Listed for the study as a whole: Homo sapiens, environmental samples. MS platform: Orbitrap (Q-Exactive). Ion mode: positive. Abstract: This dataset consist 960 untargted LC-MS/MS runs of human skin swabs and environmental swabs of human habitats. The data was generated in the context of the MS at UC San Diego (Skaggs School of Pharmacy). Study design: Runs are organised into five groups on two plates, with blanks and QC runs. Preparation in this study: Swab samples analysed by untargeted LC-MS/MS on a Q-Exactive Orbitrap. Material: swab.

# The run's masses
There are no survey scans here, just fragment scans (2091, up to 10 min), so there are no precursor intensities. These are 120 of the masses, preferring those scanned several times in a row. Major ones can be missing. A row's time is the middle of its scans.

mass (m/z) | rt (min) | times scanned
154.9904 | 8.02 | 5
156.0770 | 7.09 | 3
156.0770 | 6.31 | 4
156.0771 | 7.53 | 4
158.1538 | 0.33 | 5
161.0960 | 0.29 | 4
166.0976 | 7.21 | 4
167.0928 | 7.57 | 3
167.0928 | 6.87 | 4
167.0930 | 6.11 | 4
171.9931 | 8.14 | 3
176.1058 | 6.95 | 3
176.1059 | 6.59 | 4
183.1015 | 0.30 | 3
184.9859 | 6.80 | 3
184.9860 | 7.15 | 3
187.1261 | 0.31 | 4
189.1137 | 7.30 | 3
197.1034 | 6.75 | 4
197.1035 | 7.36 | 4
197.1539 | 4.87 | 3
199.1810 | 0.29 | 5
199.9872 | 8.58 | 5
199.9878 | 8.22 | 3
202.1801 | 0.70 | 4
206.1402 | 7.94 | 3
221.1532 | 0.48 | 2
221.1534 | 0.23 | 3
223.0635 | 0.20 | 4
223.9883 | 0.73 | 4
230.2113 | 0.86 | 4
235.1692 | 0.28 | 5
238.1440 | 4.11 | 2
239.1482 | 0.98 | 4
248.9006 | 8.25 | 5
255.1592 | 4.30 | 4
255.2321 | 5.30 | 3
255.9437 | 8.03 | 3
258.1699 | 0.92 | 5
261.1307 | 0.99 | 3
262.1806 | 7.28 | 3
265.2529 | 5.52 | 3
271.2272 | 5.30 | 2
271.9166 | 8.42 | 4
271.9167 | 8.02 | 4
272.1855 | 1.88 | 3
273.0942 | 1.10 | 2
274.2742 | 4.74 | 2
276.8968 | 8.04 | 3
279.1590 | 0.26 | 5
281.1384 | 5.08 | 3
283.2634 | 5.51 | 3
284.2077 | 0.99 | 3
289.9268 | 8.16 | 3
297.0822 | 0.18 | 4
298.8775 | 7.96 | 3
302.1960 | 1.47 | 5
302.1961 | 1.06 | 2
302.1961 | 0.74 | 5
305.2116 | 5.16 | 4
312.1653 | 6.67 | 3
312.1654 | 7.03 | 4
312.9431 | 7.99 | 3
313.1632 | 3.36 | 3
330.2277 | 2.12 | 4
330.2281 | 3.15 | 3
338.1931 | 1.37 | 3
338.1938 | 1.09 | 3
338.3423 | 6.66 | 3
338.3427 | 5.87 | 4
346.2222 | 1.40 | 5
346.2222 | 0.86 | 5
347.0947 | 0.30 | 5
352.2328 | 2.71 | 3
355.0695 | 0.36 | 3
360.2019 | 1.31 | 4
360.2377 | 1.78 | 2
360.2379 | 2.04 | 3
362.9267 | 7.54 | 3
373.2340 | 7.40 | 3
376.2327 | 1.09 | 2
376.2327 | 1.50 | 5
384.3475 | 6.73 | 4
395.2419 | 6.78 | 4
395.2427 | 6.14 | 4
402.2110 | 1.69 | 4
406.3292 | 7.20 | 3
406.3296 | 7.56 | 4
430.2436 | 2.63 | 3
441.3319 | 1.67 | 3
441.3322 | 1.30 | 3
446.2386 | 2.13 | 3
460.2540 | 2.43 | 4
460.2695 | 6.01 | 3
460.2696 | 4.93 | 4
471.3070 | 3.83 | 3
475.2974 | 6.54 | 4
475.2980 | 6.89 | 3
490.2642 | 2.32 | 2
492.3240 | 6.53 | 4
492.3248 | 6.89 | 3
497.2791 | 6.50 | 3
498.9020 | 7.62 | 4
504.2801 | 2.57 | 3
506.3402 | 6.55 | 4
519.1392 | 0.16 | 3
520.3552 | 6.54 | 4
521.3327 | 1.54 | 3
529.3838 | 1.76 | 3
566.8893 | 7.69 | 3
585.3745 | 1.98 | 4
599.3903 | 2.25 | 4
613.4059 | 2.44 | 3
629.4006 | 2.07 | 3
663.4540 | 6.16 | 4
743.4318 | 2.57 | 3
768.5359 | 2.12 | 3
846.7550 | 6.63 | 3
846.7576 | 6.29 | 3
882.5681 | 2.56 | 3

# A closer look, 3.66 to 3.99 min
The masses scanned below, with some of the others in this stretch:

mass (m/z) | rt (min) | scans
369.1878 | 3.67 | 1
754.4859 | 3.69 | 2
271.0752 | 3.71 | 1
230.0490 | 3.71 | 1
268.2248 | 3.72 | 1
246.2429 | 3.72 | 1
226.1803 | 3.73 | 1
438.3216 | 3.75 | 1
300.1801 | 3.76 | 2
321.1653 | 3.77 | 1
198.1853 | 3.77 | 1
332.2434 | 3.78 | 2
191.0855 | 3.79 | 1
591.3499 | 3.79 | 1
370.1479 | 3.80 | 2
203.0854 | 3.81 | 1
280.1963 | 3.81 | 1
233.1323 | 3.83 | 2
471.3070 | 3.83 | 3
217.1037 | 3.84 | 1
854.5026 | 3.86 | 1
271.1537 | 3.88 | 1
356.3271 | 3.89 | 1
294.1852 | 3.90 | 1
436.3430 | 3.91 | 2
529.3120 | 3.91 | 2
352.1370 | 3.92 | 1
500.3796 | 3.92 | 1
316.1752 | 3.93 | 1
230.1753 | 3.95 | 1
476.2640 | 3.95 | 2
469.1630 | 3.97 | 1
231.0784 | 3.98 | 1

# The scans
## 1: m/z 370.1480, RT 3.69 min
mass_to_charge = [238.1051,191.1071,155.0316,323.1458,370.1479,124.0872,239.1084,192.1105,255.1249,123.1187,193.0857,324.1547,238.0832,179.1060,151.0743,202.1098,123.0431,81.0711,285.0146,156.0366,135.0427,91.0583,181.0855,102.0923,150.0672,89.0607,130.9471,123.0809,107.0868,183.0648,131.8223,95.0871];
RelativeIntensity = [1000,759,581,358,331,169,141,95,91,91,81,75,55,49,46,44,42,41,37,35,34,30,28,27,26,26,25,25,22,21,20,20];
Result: Neutral losses: C5H8O4 to 238.1051. By mass alone: 124.0872 C6H10N3+.

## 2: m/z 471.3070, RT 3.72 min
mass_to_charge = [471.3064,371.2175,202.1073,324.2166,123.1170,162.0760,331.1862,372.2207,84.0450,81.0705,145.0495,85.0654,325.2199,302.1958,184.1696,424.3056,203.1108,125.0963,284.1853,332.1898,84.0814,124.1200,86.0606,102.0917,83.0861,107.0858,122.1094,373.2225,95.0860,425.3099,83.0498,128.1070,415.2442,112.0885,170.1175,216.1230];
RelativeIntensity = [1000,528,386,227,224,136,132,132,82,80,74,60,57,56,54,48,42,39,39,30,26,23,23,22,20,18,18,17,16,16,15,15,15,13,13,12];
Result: Ion formula probably C24H43N2O7+.
Fragment ions:
81.0705 C6H9+
84.0450 C4H6NO+
84.0814 C5H10N+
85.0654 C5H9O+
86.0606 C4H8NO+
102.0917 C5H12NO+
125.0963 C8H13O+
145.0495 C6H9O4+
162.0760 C6H12NO4+
184.1696 C11H22NO+
202.1073 C9H16NO4+
284.1853 C15H26NO4+
302.1958 C15H28NO5+
324.2166 C18H30NO4+
331.1862 C15H27N2O6+
371.2175 C18H31N2O6+
471.3064 C24H43N2O7+ (precursor)

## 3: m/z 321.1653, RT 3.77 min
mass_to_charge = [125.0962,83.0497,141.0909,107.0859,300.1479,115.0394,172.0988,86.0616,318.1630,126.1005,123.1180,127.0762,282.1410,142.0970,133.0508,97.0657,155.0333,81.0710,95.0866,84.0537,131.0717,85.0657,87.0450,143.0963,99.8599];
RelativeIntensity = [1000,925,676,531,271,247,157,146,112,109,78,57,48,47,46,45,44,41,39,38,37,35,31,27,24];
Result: Likely formula C13H21NO7 ([M+NH4]+, ion C13H25N2O7+). Another ion of the same compound would help confirm this.
Fragment ions:
81.0710 C6H9+
83.0497 C5H7O+
97.0657 C6H9O+
107.0859 C8H11+
115.0394 C5H7O3+
125.0962 C8H13O+
127.0762 C7H11O2+
133.0508 C5H9O4+
141.0909 C8H13O2+

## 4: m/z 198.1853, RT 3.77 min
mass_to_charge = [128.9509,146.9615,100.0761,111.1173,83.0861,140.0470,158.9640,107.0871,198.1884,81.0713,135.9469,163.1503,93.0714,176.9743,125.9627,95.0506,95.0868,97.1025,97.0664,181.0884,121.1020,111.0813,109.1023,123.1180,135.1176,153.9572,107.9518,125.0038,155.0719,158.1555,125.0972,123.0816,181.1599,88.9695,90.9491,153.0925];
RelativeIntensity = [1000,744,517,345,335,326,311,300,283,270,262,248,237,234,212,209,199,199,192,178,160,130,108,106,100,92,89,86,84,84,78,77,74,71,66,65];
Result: Composition C12H24NO+; not identified further. This scan alone may not settle the call. Much of the strong signal is not assigned to this ion.

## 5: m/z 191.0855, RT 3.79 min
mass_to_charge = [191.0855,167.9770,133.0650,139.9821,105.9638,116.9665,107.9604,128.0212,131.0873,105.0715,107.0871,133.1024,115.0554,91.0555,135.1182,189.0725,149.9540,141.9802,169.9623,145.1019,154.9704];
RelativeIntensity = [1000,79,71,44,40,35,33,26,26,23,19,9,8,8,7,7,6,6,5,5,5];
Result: Composition C15H11+; not identified further. Possibly formed in the source.

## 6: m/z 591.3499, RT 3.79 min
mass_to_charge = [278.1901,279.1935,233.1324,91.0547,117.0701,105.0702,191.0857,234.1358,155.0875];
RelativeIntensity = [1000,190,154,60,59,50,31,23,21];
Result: By mass alone: 117.0701 C9H9+, 105.0702 C8H9+, 91.0547 C7H7+.

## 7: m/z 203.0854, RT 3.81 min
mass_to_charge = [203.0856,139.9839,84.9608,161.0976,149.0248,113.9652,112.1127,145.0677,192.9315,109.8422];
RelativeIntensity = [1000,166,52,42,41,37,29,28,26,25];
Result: Reads as inorganic or metal-containing ion. This scan alone may not settle the call.

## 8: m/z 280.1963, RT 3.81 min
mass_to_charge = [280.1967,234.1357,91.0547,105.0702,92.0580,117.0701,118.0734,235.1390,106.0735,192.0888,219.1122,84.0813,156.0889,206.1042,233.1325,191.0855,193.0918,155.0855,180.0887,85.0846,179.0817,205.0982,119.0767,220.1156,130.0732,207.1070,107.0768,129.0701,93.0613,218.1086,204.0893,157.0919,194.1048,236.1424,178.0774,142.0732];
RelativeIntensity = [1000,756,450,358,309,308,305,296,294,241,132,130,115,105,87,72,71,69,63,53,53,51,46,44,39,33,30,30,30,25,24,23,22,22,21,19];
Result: Not annotated.

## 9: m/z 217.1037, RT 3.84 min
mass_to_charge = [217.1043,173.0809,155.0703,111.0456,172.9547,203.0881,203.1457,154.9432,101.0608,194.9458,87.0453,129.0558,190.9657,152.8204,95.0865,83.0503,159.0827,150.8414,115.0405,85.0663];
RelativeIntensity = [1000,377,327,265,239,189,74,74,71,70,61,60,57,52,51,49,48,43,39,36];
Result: Reads as inorganic or metal-containing ion. This scan alone may not settle the call.

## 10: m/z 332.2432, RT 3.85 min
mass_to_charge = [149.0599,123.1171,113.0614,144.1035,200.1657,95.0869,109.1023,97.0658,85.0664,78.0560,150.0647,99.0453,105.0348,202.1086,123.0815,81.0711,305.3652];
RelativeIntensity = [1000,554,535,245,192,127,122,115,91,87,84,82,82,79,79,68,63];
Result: Ion formula probably C17H34NO5+.
Fragment ions:
81.0711 C6H9+
97.0658 C6H9O+
99.0453 C5H7O2+
105.0348 C7H5O+
109.1023 C8H13+
123.0815 C8H11O+
149.0599 C9H9O2+
200.1657 C11H22NO2+
202.1086 C9H16NO4+

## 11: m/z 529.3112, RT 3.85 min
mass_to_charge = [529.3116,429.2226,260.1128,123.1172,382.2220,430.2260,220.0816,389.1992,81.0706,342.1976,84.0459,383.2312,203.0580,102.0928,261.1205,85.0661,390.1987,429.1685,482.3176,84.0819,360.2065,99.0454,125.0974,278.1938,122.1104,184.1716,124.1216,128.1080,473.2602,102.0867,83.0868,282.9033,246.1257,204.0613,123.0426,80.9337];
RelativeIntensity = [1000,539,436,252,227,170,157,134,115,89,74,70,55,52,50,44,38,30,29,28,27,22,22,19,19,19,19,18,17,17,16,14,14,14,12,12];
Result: By mass alone: 81.0706 C6H9+.

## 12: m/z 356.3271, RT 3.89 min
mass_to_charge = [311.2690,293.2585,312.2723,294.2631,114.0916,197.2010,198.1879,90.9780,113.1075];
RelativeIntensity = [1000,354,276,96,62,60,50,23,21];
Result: Neutral losses: C2H7N to 311.2690. Ranked ion formulas (unconfirmed): C20H42N3O2+, score 0.63. The first would be C20H41N3O2 as [M+H]+. If C20H42N3O2+: peaks explained: 311.2690 C18H35N2O2+, 293.2585 C18H33N2O+, 197.2010 C12H25N2+, 114.0916 C6H12NO+.

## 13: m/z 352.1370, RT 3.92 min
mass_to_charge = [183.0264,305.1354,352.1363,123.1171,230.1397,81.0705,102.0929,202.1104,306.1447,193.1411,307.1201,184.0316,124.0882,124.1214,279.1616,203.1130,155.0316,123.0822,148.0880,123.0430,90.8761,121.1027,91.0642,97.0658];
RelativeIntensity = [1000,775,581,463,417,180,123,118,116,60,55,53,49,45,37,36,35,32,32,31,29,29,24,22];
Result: By mass alone: 81.0705 C6H9+. Ranked ion formulas (unconfirmed): C15H23NNaO7+, score 0.16.

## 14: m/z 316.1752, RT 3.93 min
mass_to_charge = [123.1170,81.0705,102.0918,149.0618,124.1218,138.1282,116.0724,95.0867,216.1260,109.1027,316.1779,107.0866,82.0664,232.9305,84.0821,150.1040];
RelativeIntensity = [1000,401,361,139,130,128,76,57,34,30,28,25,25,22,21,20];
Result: Ion formula probably C15H26NO6+. The call may need more than this one scan.
Fragment ions:
81.0705 C6H9+
95.0867 C7H11+
316.1779 C15H26NO6+ (precursor)

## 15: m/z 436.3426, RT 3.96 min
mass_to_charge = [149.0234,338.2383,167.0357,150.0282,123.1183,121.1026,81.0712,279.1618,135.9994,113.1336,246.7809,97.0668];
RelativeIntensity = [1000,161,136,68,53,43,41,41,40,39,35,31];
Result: Ion formula probably C26H46NO4+. Likely class: Benzene and substituted derivatives. This scan alone may not settle the call.
Chance of each structure for C26H42O4 [M+NH4]+:
Dinonyl phthalate, CCCCCCCCCOC(=O)c1ccccc1C(=O)OCCCCCCCCC: 10%
2-octadecoxycarbonylbenzoic acid, CCCCCCCCCCCCCCCCCCOC(=O)c1ccccc1C(=O)O: 6%
bis(2-ethylheptyl) benzene-1,2-dicarboxylate, CCCCCC(CC)COC(=O)c1ccccc1C(=O)OCC(CC)CCCCC: 4%
Octyl decyl phthalate, CCCCCCCCCCOC(=O)c1ccccc1C(=O)OCCCCCCCC: 4%
2-(16-methylheptadecan-7-yloxycarbonyl)benzoic acid, CCCCCCC(CCCCCCCCC(C)C)OC(=O)c1ccccc1C(=O)O: 3%
none of these: 73%
Fragment ions:
121.1026 C9H13+
149.0234 C8H5O3+

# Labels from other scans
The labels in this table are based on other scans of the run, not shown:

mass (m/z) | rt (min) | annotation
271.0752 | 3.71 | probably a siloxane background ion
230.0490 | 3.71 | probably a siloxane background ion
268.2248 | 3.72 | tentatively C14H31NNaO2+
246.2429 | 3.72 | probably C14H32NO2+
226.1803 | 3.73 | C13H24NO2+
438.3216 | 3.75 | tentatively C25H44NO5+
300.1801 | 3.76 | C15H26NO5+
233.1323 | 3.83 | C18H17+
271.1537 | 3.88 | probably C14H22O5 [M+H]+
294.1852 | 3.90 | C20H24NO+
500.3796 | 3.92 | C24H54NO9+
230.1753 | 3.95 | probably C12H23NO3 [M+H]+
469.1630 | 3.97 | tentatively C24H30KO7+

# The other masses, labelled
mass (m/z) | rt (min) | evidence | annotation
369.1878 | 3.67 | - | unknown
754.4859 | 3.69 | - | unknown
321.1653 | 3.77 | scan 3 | probably C13H21NO7 [M+NH4]+
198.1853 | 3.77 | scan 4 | probably C12H24NO+ (the spectrum may be mixed)
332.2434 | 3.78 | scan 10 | tentatively C17H34NO5+
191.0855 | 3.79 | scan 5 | probably C15H11+
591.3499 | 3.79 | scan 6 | unknown
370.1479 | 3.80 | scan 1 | unknown
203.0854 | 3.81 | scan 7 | probably an inorganic or metal-containing ion
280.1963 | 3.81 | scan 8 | unknown
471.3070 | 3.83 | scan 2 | tentatively C24H43N2O7+
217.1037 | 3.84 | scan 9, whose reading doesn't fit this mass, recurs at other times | unknown (perhaps background, or a peak's tail)
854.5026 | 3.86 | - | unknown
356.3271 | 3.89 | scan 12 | unknown
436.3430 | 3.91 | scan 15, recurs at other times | tentatively C26H46NO4+ (perhaps background, or a peak's tail)
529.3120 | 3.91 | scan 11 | unknown
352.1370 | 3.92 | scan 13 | unknown
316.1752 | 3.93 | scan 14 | tentatively C15H26NO6+
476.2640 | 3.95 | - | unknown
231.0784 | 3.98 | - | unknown